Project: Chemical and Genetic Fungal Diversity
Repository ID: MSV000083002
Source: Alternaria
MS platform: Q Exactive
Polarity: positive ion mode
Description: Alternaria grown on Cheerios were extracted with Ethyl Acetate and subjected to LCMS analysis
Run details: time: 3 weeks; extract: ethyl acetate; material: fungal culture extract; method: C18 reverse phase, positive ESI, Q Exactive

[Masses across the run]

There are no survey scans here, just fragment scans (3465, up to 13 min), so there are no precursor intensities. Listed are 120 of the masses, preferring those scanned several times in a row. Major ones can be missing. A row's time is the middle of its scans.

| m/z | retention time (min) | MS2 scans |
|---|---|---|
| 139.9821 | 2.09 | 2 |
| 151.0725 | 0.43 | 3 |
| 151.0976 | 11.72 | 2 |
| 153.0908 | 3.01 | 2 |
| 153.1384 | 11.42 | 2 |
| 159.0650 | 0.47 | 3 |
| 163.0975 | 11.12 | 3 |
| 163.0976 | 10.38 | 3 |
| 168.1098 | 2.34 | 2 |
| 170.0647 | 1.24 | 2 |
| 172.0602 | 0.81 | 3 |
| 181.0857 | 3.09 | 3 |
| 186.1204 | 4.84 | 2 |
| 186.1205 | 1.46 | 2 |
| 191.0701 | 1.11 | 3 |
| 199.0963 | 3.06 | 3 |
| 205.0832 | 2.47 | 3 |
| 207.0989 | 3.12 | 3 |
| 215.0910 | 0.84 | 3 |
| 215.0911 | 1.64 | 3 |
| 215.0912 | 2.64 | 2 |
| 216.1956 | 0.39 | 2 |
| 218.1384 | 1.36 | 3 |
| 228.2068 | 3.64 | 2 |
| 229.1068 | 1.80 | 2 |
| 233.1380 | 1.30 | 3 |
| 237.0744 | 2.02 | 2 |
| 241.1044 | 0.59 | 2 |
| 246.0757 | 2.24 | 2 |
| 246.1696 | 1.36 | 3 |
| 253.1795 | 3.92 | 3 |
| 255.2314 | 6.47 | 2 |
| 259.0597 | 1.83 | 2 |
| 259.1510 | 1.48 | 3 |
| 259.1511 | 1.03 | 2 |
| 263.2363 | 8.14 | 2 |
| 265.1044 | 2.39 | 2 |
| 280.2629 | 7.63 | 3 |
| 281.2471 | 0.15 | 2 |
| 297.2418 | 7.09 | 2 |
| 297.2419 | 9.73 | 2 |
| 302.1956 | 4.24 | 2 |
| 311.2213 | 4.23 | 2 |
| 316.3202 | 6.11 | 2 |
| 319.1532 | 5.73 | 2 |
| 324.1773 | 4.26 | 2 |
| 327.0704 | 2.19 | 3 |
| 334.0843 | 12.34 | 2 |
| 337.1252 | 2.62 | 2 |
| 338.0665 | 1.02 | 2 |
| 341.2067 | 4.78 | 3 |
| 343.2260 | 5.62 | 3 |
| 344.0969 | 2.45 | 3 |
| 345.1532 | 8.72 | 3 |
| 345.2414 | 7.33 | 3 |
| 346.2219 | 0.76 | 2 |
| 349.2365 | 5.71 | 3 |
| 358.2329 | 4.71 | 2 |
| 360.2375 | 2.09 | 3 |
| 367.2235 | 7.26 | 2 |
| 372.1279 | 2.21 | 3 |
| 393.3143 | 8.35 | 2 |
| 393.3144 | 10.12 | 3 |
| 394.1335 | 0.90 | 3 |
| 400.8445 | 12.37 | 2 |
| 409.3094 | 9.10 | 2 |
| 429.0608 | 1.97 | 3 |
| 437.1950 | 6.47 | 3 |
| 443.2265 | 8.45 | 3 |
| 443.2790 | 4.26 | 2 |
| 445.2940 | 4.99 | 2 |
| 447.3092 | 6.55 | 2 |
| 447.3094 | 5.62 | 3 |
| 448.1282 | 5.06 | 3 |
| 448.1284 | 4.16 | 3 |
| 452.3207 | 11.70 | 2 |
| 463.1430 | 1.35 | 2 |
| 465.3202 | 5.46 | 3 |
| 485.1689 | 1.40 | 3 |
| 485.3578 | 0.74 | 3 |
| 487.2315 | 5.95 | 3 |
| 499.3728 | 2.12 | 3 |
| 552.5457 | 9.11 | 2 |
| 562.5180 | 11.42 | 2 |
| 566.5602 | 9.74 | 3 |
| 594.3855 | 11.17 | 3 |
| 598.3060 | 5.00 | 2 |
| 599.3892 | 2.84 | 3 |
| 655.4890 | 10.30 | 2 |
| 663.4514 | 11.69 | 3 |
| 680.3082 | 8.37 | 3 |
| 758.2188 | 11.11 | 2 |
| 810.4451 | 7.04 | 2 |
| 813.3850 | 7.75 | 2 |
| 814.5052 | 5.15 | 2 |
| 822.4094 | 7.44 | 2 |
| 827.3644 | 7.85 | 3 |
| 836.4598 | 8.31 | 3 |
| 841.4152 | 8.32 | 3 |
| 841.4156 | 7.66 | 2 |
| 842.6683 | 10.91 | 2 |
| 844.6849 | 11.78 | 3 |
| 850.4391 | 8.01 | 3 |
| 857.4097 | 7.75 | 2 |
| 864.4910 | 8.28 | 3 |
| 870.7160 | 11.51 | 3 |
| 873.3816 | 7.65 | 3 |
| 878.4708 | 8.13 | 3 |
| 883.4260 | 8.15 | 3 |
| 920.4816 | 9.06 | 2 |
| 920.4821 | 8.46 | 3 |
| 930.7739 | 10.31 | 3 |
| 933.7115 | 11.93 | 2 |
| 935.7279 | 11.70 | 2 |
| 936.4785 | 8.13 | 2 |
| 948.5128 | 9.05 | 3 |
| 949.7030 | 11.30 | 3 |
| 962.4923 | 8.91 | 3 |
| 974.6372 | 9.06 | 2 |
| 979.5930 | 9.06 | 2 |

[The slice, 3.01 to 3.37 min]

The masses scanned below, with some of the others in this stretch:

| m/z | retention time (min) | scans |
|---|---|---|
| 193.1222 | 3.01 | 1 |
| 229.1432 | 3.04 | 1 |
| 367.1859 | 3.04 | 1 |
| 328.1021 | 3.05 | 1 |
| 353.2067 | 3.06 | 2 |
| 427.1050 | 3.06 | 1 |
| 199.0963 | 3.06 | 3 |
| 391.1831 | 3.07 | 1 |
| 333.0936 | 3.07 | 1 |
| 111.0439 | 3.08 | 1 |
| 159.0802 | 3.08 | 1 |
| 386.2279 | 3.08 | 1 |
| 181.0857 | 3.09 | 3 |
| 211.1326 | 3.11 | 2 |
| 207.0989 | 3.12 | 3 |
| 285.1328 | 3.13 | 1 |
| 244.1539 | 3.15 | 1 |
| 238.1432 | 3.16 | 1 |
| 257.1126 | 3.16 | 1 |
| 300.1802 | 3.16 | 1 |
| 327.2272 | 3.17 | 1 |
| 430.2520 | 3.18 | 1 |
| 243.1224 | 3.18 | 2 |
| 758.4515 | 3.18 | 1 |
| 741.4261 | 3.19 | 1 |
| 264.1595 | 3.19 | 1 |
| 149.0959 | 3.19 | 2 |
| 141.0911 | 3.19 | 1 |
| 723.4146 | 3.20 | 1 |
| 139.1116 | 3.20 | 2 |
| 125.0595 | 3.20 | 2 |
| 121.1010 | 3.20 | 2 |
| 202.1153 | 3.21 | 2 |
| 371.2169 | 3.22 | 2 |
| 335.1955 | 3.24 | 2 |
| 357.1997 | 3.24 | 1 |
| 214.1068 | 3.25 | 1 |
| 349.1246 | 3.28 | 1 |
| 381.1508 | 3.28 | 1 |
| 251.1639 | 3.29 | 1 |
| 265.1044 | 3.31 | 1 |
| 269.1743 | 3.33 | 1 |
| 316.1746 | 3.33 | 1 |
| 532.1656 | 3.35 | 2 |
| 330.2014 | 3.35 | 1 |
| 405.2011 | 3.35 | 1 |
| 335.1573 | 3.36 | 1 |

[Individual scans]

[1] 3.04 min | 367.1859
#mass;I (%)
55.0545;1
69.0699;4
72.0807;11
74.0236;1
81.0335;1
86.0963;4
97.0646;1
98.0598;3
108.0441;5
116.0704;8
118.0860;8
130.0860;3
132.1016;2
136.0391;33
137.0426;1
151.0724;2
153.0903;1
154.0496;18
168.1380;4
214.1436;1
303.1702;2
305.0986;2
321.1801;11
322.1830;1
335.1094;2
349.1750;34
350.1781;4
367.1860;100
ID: Likely formula C18H26N2O6 ([M+H]+, ion C18H27N2O6+).
Peaks: 69.0699 C5H9+ | 72.0807 C4H10N+ | 74.0236 C2H4NO2+ | 86.0963 C5H12N+ | 97.0646 C6H9O+ | 98.0598 C5H8NO+ | 108.0441 C6H6NO+ | 116.0704 C5H10NO2+ | 118.0860 C5H12NO2+ | 130.0860 C6H12NO2+ | 132.1016 C6H14NO2+ | 136.0391 C7H6NO2+ | 154.0496 C7H8NO3+ | 168.1380 C10H18NO+ (loss of C8H9NO5) | 303.1702 C17H23N2O3+ (loss of CH2O2 + H2O) | 321.1801 C17H25N2O4+ (loss of CH2O2) | 349.1750 C18H25N2O5+ (loss of H2O) | 367.1860 C18H27N2O6+ precursor

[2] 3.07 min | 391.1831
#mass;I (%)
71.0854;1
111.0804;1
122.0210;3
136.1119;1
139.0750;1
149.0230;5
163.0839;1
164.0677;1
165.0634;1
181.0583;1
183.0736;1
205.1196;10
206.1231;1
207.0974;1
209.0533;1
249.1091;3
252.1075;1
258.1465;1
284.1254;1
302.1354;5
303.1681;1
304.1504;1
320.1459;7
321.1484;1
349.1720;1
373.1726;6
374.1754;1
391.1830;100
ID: Likely formula C18H28N2O6 ([M+Na]+, ion C18H28N2NaO6+).
Peaks: 71.0854 C5H11+ | 111.0804 C7H11O+ | 122.0210 C4H5NNaO2+ | 136.1119 C9H14N+ | 139.0750 C8H11O2+ | 149.0230 C8H5O3+ | 163.0839 C7H12N2NaO+ | 164.0677 C7H11NNaO2+ | 165.0634 C6H10N2NaO2+ | 181.0583 C6H10N2NaO3+ | 183.0736 C6H12N2NaO3+ | 205.1196 C11H18NaO2+ (loss of C7H10N2O4) | 207.0974 C7H15N2O5+ (loss of C11H13NaO) | 209.0533 C7H10N2NaO4+ (loss of C11H18O2) | 249.1091 C12H18NaO4+ (loss of C6H10N2O2) | 258.1465 C14H21NNaO2+ (loss of C4H7NO4) | 284.1254 C15H19NNaO3+ (loss of C3H9NO3) | 302.1354 C15H21NNaO4+ (loss of C3H7NO2) | 303.1681 C15H24N2NaO3+ (loss of C3H4O3) | 304.1504 C15H23NNaO4+ (loss of C3H5NO2) | 320.1459 C15H23NNaO5+ (loss of C3H5NO) | 349.1720 C16H26N2NaO5+ (loss of C2H2O) | 373.1726 C18H26N2NaO5+ (loss of H2O) | 391.1830 C18H28N2NaO6+ precursor

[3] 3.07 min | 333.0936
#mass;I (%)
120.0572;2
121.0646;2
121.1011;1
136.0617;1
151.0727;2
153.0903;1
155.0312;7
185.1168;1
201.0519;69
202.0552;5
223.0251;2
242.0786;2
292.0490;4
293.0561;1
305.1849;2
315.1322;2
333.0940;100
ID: Likely formula C15H18O7 ([M+Na]+, ion C15H18NaO7+).
Peaks: 155.0312 C5H8NaO4+ (loss of C10H10O3) | 201.0519 C10H10NaO3+ (loss of C5H8O4) | 333.0940 C15H18NaO7+ precursor

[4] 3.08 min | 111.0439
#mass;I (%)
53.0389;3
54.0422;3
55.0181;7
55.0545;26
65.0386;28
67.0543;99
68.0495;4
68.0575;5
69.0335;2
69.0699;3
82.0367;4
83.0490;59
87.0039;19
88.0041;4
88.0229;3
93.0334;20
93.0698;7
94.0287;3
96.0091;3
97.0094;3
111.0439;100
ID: Composition C6H7O2+; not identified further.
Peaks: 55.0181 C3H3O+ (loss of C3H4O) | 55.0545 C4H7+ (loss of C2O2) | 65.0386 C5H5+ (loss of CH2O2) | 67.0543 C5H7+ (loss of CO2) | 83.0490 C5H7O+ (loss of CO) | 93.0334 C6H5O+ (loss of H2O) | 111.0439 C6H7O2+ precursor

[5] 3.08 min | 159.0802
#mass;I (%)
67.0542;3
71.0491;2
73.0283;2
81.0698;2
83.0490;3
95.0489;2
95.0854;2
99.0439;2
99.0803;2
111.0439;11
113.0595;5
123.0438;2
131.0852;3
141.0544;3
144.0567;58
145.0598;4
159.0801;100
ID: Likely formula C11H10O ([M+H]+, ion C11H11O+).
Peaks: 67.0542 C5H7+ (loss of C6H4O) | 83.0490 C5H7O+ (loss of C6H4) | 131.0852 C10H11+ (loss of CO) | 144.0567 C10H8O+• | 159.0801 C11H11O+ precursor
Ranked candidates for C11H10O [M+H]+: 2-methoxynaphthalene, COc1ccc2ccccc2c1, p=13% | 1-methoxynaphthalene, COc1cccc2ccccc12, p=8% | something else, p=79%

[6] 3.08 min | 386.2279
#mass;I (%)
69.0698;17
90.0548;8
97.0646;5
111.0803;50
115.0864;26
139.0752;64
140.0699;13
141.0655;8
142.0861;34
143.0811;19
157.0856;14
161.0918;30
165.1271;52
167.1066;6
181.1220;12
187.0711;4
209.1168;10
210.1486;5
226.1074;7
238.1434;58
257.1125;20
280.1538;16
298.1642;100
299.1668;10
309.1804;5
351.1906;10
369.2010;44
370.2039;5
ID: Elutes with scan 2, and together they fit one molecule, C18H28N2O6, as [M+Na]+ there and [M+NH4]+ here. That would make the ion C18H32N3O6+.
Peaks: 69.0698 C5H9+ | 90.0548 C3H8NO2+ | 97.0646 C6H9O+ | 111.0803 C7H11O+ | 115.0864 C5H11N2O+ | 139.0752 C8H11O2+ | 140.0699 C7H10NO2+ | 141.0655 C6H9N2O2+ | 142.0861 C7H12NO2+ | 143.0811 C6H11N2O2+ | 157.0856 C8H13O3+ | 161.0918 C6H13N2O3+ | 165.1271 C11H17O+ | 167.1066 C10H15O2+ | 181.1220 C11H17O2+ | 187.0711 C7H11N2O4+ (loss of C11H21NO2) | 209.1168 C12H17O3+ (loss of C6H15N3O3) | 210.1486 C12H20NO2+ (loss of C6H12N2O4) | 226.1074 C11H16NO4+ (loss of C7H16N2O2) | 238.1434 C13H20NO3+ (loss of C5H12N2O3) | 257.1125 C11H17N2O5+ (loss of C7H15NO) | 280.1538 C15H22NO4+ (loss of C3H10N2O2) | 298.1642 C15H24NO5+ (loss of C3H8N2O) | 309.1804 C16H25N2O4+ (loss of C2H7NO2) | 351.1906 C18H27N2O5+ (loss of H2O + NH3) | 369.2010 C18H29N2O6+ (loss of NH3)

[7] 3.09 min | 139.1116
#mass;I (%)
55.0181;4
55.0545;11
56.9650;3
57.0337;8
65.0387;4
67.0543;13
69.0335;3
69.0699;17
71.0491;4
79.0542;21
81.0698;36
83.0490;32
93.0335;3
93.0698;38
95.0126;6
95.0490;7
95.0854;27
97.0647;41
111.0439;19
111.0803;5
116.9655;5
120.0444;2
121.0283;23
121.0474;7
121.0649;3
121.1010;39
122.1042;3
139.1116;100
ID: Composition C9H15O+; not identified further.
Peaks: 55.0181 C3H3O+ (loss of C6H12) | 55.0545 C4H7+ (loss of C5H8O) | 57.0337 C3H5O+ (loss of C6H10) | 65.0387 C5H5+ (loss of C4H10O) | 67.0543 C5H7+ (loss of C4H8O) | 69.0335 C4H5O+ (loss of C5H10) | 69.0699 C5H9+ (loss of C4H6O) | 71.0491 C4H7O+ (loss of C5H8) | 79.0542 C6H7+ (loss of C3H8O) | 81.0698 C6H9+ (loss of C3H6O) | 83.0490 C5H7O+ (loss of C4H8) | 93.0698 C7H9+ (loss of C2H6O) | 95.0490 C6H7O+ (loss of C3H8) | 95.0854 C7H11+ (loss of C2H4O) | 97.0647 C6H9O+ (loss of C3H6) | 111.0803 C7H11O+ (loss of C2H4) | 139.1116 C9H15O+ precursor

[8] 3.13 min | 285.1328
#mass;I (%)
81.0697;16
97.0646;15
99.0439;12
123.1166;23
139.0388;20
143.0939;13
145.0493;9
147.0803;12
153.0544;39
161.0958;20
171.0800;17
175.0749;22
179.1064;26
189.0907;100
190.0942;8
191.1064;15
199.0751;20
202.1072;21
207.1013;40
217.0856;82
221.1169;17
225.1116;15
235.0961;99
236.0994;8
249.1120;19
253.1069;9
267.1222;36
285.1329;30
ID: Likely formula C14H20O6 ([M+H]+, ion C14H21O6+).
Peaks: 81.0697 C6H9+ | 97.0646 C6H9O+ (loss of C8H12O5) | 99.0439 C5H7O2+ (loss of C9H14O4) | 123.1166 C9H15+ (loss of C5H6O6) | 139.0388 C7H7O3+ (loss of C7H14O3) | 145.0493 C6H9O4+ (loss of C8H12O2) | 147.0803 C10H11O+ (loss of C4H10O5) | 153.0544 C8H9O3+ (loss of C6H12O3) | 161.0958 C11H13O+ (loss of C3H8O5) | 171.0800 C12H11O+ | 175.0749 C11H11O2+ | 179.1064 C11H15O2+ (loss of C3H6O4) | 189.0907 C12H13O2+ | 191.1064 C12H15O2+ (loss of C2H6O4) | 199.0751 C13H11O2+ | 207.1013 C12H15O3+ (loss of C2H6O3) | 217.0856 C13H13O3+ | 221.1169 C13H17O3+ (loss of CH2O2 + H2O) | 225.1116 C12H17O4+ (loss of C2H4O2) | 235.0961 C13H15O4+ | 249.1120 C14H17O4+ (loss of 2 H2O) | 253.1069 C13H17O5+ (loss of CH4O) | 267.1222 C14H19O5+ (loss of H2O) | 285.1329 C14H21O6+ precursor

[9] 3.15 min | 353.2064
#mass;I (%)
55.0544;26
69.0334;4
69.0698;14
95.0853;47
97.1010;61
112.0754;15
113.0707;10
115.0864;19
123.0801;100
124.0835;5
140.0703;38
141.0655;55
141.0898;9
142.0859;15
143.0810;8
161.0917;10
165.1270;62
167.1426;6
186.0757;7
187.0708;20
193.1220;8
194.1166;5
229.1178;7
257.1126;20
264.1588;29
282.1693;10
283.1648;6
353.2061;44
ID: Composition C18H29N2O5+; not identified further.
Peaks: 55.0544 C4H7+ | 69.0334 C4H5O+ | 69.0698 C5H9+ | 95.0853 C7H11+ | 97.1010 C7H13+ | 112.0754 C6H10NO+ | 113.0707 C5H9N2O+ | 115.0864 C5H11N2O+ | 123.0801 C8H11O+ | 140.0703 C7H10NO2+ | 141.0655 C6H9N2O2+ | 141.0898 C8H13O2+ | 142.0859 C7H12NO2+ | 143.0810 C6H11N2O2+ | 161.0917 C6H13N2O3+ (loss of C12H16O2) | 165.1270 C11H17O+ (loss of C7H12N2O4) | 167.1426 C11H19O+ (loss of C7H10N2O4) | 186.0757 C8H12NO4+ (loss of C10H17NO) | 187.0708 C7H11N2O4+ (loss of C11H18O) | 193.1220 C12H17O2+ (loss of C6H12N2O3) | 194.1166 C11H16NO2+ (loss of C7H13NO3) | 229.1178 C10H17N2O4+ (loss of C8H12O) | 257.1126 C11H17N2O5+ (loss of C7H12) | 264.1588 C15H22NO3+ (loss of C3H7NO2) | 282.1693 C15H24NO4+ (loss of C3H5NO) | 283.1648 C14H23N2O4+ (loss of C4H6O) | 353.2061 C18H29N2O5+ precursor

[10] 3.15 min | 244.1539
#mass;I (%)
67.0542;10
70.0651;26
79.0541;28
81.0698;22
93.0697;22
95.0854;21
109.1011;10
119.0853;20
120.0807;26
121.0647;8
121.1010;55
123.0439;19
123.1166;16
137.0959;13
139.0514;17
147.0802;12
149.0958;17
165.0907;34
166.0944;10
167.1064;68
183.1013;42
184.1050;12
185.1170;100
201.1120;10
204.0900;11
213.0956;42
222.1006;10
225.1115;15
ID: Composition C12H22NO4+; not identified further.
Peaks: 67.0542 C5H7+ (loss of C7H15NO4) | 79.0541 C6H7+ (loss of C6H15NO4) | 81.0698 C6H9+ (loss of C6H13NO4) | 93.0697 C7H9+ (loss of C5H13NO4) | 95.0854 C7H11+ (loss of C5H11NO4) | 109.1011 C8H13+ (loss of C4H9NO4) | 119.0853 C9H11+ | 121.0647 C8H9O+ | 123.0439 C7H7O2+ | 123.1166 C9H15+ (loss of C3H7NO4) | 137.0959 C9H13O+ (loss of C3H9NO3) | 147.0802 C10H11O+ | 149.0958 C10H13O+ | 165.0907 C10H13O2+ | 167.1064 C10H15O2+ (loss of C2H7NO2) | 183.1013 C10H15O3+ (loss of C2H7NO) | 185.1170 C10H17O3+ (loss of C2H5NO) | 201.1120 C10H17O4+ (loss of C2H5N)

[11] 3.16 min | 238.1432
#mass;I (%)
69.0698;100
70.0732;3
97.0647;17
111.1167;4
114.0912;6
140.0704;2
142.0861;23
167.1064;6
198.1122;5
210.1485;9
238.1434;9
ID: Composition C13H20NO3+; not identified further.
Peaks: 69.0698 C5H9+ (loss of C8H11NO3) | 97.0647 C6H9O+ (loss of C7H11NO2) | 111.1167 C8H15+ (loss of C5H5NO3) | 114.0912 C6H12NO+ (loss of C7H8O2) | 142.0861 C7H12NO2+ (loss of C6H8O) | 167.1064 C10H15O2+ (loss of C3H5NO) | 198.1122 C10H16NO3+ (loss of C3H4) | 210.1485 C12H20NO2+ (loss of CO) | 238.1434 C13H20NO3+ precursor

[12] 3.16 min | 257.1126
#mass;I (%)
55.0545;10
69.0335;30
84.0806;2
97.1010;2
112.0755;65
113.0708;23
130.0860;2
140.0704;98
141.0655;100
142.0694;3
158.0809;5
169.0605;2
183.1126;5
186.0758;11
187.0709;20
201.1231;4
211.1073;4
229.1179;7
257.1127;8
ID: Composition C11H17N2O5+; not identified further.
Peaks: 55.0545 C4H7+ | 69.0335 C4H5O+ (loss of C7H12N2O4) | 112.0755 C6H10NO+ (loss of C5H7NO4) | 113.0708 C5H9N2O+ (loss of C6H8O4) | 140.0704 C7H10NO2+ (loss of C4H7NO3) | 141.0655 C6H9N2O2+ (loss of C5H8O3) | 158.0809 C7H12NO3+ (loss of C4H5NO2) | 183.1126 C9H15N2O2+ (loss of C2H2O3) | 186.0758 C8H12NO4+ (loss of C3H5NO) | 187.0709 C7H11N2O4+ (loss of C4H6O) | 229.1179 C10H17N2O4+ (loss of CO) | 257.1127 C11H17N2O5+ precursor

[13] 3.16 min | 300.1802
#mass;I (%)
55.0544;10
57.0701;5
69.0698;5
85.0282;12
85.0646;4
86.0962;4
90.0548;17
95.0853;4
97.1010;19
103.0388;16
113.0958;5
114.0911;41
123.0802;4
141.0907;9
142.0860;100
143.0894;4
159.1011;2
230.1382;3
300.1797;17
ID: Composition C15H26NO5+; not identified further. Likely class: Carboxylic acids and derivatives.
Peaks: 55.0544 C4H7+ | 57.0701 C4H9+ | 69.0698 C5H9+ | 85.0282 C4H5O2+ | 85.0646 C5H9O+ | 86.0962 C5H12N+ | 90.0548 C3H8NO2+ | 95.0853 C7H11+ | 97.1010 C7H13+ | 103.0388 C4H7O3+ (loss of C11H19NO2) | 113.0958 C7H13O+ (loss of C8H13NO4) | 114.0911 C6H12NO+ (loss of C9H14O4) | 123.0802 C8H11O+ (loss of C7H15NO4) | 141.0907 C8H13O2+ (loss of C7H13NO3) | 142.0860 C7H12NO2+ (loss of C8H14O3) | 300.1797 C15H26NO5+ precursor

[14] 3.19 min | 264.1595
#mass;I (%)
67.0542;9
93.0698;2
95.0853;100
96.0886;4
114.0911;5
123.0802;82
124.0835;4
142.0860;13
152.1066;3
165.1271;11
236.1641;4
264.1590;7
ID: Composition C15H22NO3+; not identified further.
Peaks: 67.0542 C5H7+ (loss of C10H15NO3) | 95.0853 C7H11+ (loss of C8H11NO3) | 114.0911 C6H12NO+ (loss of C9H10O2) | 123.0802 C8H11O+ (loss of C7H11NO2) | 142.0860 C7H12NO2+ (loss of C8H10O) | 165.1271 C11H17O+ (loss of C4H5NO2) | 236.1641 C14H22NO2+ (loss of CO) | 264.1590 C15H22NO3+ precursor

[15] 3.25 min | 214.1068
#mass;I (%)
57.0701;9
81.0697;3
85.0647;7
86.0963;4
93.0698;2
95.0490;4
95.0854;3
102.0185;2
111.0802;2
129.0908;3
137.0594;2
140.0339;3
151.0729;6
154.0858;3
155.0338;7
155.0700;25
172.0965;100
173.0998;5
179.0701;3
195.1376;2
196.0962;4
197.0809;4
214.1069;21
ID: Composition C10H16NO4+; not identified further.
Peaks: 57.0701 C4H9+ (loss of C6H7NO4) | 85.0647 C5H9O+ (loss of C5H7NO3) | 95.0490 C6H7O+ (loss of C4H9NO3) | 155.0338 C7H7O4+ (loss of C3H9N) | 155.0700 C8H11O3+ (loss of C2H5NO) | 172.0965 C8H14NO3+ (loss of C2H2O) | 214.1069 C10H16NO4+ precursor

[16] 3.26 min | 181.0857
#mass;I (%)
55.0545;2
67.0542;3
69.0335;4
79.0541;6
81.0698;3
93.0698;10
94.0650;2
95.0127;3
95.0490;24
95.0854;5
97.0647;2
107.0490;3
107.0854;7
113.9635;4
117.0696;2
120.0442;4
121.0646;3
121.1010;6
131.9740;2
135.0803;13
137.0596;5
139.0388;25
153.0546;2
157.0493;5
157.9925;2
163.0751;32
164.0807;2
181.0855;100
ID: Composition C10H13O3+; not identified further.
Peaks: 55.0545 C4H7+ (loss of C6H6O3) | 67.0542 C5H7+ (loss of C5H6O3) | 69.0335 C4H5O+ (loss of C6H8O2) | 79.0541 C6H7+ (loss of C4H6O3) | 81.0698 C6H9+ (loss of C4H4O3) | 93.0698 C7H9+ (loss of C3H4O3) | 95.0127 C5H3O2+ (loss of C5H10O) | 95.0490 C6H7O+ (loss of C4H6O2) | 95.0854 C7H11+ (loss of C3H2O3) | 97.0647 C6H9O+ (loss of C4H4O2) | 107.0490 C7H7O+ (loss of C3H6O2) | 107.0854 C8H11+ (loss of C2H2O3) | 117.0696 C9H9+ (loss of CH2O2 + H2O) | 121.0646 C8H9O+ (loss of C2H4O2) | 135.0803 C9H11O+ (loss of CH2O2) | 137.0596 C8H9O2+ (loss of C2H4O) | 139.0388 C7H7O3+ (loss of C3H6) | 153.0546 C8H9O3+ (loss of C2H4) | 163.0751 C10H11O2+ (loss of H2O) | 181.0855 C10H13O3+ precursor

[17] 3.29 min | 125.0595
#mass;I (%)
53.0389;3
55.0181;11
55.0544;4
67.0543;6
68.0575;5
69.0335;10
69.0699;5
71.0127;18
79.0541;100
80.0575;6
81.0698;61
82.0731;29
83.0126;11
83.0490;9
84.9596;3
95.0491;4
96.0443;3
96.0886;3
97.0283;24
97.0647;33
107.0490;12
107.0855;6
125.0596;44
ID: Composition C7H9O2+; not identified further.
Peaks: 55.0181 C3H3O+ (loss of C4H6O) | 67.0543 C5H7+ (loss of C2H2O2) | 69.0335 C4H5O+ (loss of C3H4O) | 69.0699 C5H9+ (loss of C2O2) | 71.0127 C3H3O2+ (loss of C4H6) | 79.0541 C6H7+ (loss of CH2O2) | 81.0698 C6H9+ (loss of CO2) | 83.0126 C4H3O2+ (loss of C3H6) | 83.0490 C5H7O+ (loss of C2H2O) | 97.0283 C5H5O2+ (loss of C2H4) | 97.0647 C6H9O+ (loss of CO) | 107.0490 C7H7O+ (loss of H2O) | 125.0596 C7H9O2+ precursor

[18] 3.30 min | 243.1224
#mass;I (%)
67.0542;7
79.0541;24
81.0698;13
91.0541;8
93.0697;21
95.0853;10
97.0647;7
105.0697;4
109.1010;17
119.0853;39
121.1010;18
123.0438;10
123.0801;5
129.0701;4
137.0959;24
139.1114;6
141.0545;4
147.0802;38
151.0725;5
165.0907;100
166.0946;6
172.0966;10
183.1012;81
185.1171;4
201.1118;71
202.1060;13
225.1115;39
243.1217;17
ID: Likely formula C12H18O5 ([M+H]+, ion C12H19O5+).
Peaks: 67.0542 C5H7+ (loss of C7H12O5) | 79.0541 C6H7+ (loss of C6H12O5) | 81.0698 C6H9+ (loss of C6H10O5) | 91.0541 C7H7+ (loss of C5H12O5) | 93.0697 C7H9+ (loss of C5H10O5) | 95.0853 C7H11+ (loss of C5H8O5) | 97.0647 C6H9O+ (loss of C6H10O4) | 105.0697 C8H9+ (loss of C4H10O5) | 109.1010 C8H13+ (loss of C4H6O5) | 119.0853 C9H11+ (loss of C3H8O5) | 123.0438 C7H7O2+ (loss of C5H12O3) | 123.0801 C8H11O+ (loss of C4H8O4) | 129.0701 C10H9+ | 137.0959 C9H13O+ (loss of C3H6O4) | 139.1114 C9H15O+ (loss of C3H4O4) | 141.0545 C7H9O3+ (loss of C5H10O2) | 147.0802 C10H11O+ | 165.0907 C10H13O2+ (loss of C2H6O3) | 183.1012 C10H15O3+ (loss of C2H4O2) | 201.1118 C10H17O4+ (loss of C2H2O) | 225.1115 C12H17O4+ (loss of H2O) | 243.1217 C12H19O5+ precursor

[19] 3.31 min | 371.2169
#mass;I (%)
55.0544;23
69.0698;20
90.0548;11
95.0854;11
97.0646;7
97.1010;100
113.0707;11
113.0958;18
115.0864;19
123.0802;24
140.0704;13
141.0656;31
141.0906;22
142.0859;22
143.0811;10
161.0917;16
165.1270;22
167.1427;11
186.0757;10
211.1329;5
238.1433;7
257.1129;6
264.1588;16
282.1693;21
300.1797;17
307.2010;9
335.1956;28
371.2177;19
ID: Tentative composition C18H31N2O6+. Another ion of the same compound would help confirm this.
Peaks: 55.0544 C4H7+ | 69.0698 C5H9+ | 90.0548 C3H8NO2+ | 95.0854 C7H11+ | 97.0646 C6H9O+ | 97.1010 C7H13+ | 113.0707 C5H9N2O+ | 113.0958 C7H13O+ | 115.0864 C5H11N2O+ | 123.0802 C8H11O+ | 140.0704 C7H10NO2+ | 141.0656 C6H9N2O2+ | 141.0906 C8H13O2+ | 142.0859 C7H12NO2+ | 143.0811 C6H11N2O2+ | 161.0917 C6H13N2O3+ | 165.1270 C11H17O+ | 167.1427 C11H19O+ | 186.0757 C8H12NO4+ (loss of C10H19NO2) | 211.1329 C12H19O3+ (loss of C6H12N2O3) | 238.1433 C13H20NO3+ (loss of C5H11NO3) | 257.1129 C11H17N2O5+ (loss of C7H14O) | 264.1588 C15H22NO3+ (loss of C3H9NO3) | 282.1693 C15H24NO4+ (loss of C3H7NO2) | 300.1797 C15H26NO5+ (loss of C3H5NO) | 307.2010 C17H27N2O3+ (loss of CH2O2 + H2O) | 335.1956 C18H27N2O4+ (loss of 2 H2O) | 371.2177 C18H31N2O6+ precursor

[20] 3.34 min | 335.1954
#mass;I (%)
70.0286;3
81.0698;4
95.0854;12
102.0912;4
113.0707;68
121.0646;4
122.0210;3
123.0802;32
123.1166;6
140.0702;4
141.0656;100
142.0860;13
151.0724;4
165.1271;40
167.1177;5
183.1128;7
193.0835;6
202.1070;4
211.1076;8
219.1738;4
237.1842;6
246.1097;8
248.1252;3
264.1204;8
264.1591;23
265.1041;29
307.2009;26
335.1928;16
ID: Composition C18H27N2O4+; not identified further. Likely class: Carboxylic acids and derivatives.
Peaks: 95.0854 C7H11+ | 113.0707 C5H9N2O+ | 121.0646 C8H9O+ | 123.0802 C8H11O+ | 123.1166 C9H15+ | 141.0656 C6H9N2O2+ (loss of C12H18O2) | 142.0860 C7H12NO2+ (loss of C11H15NO2) | 165.1271 C11H17O+ (loss of C7H10N2O3) | 167.1177 C9H15N2O+ (loss of C9H12O3) | 183.1128 C9H15N2O2+ (loss of C9H12O2) | 211.1076 C10H15N2O3+ (loss of C8H12O) | 219.1738 C15H23O+ (loss of C3H4N2O3) | 237.1842 C15H25O2+ (loss of C3H2N2O2) | 264.1591 C15H22NO3+ (loss of C3H5NO) | 307.2009 C17H27N2O3+ (loss of CO) | 335.1928 C18H27N2O4+ precursor

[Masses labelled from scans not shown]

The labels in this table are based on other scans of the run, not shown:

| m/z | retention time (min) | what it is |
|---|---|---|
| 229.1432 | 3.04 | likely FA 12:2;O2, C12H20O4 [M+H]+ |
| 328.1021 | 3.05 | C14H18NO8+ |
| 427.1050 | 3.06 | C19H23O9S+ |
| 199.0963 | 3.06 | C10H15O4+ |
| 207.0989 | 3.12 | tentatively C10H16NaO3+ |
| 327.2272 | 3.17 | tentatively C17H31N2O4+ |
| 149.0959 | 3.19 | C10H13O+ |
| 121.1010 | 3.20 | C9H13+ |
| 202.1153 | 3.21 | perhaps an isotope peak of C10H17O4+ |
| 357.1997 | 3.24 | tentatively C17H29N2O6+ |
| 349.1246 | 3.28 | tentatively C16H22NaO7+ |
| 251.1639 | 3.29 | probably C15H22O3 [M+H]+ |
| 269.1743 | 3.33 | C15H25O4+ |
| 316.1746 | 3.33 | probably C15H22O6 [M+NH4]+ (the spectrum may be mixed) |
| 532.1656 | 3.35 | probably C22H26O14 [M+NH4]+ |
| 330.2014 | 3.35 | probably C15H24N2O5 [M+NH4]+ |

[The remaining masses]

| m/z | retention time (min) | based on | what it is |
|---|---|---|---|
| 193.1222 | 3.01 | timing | probably [M+H-2H2O]+ of the molecule that gives 229.1432 (likely FA 12:2;O2) |
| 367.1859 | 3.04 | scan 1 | probably C18H26N2O6 [M+H]+ |
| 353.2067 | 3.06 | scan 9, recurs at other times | C18H29N2O5+ (perhaps background, or a peak's tail) |
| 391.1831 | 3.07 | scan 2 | probably C18H28N2O6 [M+Na]+ |
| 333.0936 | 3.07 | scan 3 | probably C15H18O7 [M+Na]+ |
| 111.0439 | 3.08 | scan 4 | C6H7O2+ |
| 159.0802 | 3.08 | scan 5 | probably C11H10O [M+H]+ |
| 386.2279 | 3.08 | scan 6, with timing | probably [M+NH4]+ of the molecule that gives 391.1831 (C18H28N2O6) |
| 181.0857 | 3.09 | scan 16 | C10H13O3+ |
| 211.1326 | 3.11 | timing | probably [M+H-H2O]+ of the molecule that gives 229.1432 (likely FA 12:2;O2) |
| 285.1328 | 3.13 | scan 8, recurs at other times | probably C14H20O6 [M+H]+ (perhaps background, or a peak's tail) |
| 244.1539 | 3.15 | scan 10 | C12H22NO4+ |
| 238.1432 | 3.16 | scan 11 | C13H20NO3+ |
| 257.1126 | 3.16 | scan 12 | C11H17N2O5+ |
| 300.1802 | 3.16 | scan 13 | C15H26NO5+ |
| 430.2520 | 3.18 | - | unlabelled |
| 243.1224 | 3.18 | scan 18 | probably C12H18O5 [M+H]+ |
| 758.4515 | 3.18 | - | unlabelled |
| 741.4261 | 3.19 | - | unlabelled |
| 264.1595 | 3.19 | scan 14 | C15H22NO3+ |
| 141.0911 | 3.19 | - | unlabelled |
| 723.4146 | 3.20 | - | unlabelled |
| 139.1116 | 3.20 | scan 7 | C9H15O+ |
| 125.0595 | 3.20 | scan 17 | C7H9O2+ |
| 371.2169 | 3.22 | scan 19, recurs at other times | tentatively C18H31N2O6+ (perhaps background, or a peak's tail) |
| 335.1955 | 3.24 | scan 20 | C18H27N2O4+ |
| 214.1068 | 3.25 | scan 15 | C10H16NO4+ |
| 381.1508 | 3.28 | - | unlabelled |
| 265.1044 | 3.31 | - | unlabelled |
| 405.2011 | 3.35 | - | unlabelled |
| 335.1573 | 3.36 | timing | probably [M+Na]+ of the molecule that gives 330.2014 (C15H24N2O5) |

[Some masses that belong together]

- At 3.04 min, 3 masses probably come from one molecule, likely FA 12:2;O2 (C12H20O4): 229.1432 [M+H]+, 211.1326 [M+H-H2O]+ and 193.1222 [M+H-2H2O]+.
- At 3.07 min, 2 masses probably come from one molecule, C18H28N2O6: 391.1831 [M+Na]+ and 386.2279 [M+NH4]+.
- At 3.35 min, 2 masses probably come from one molecule, C15H24N2O5: 330.2014 [M+NH4]+ and 335.1573 [M+Na]+.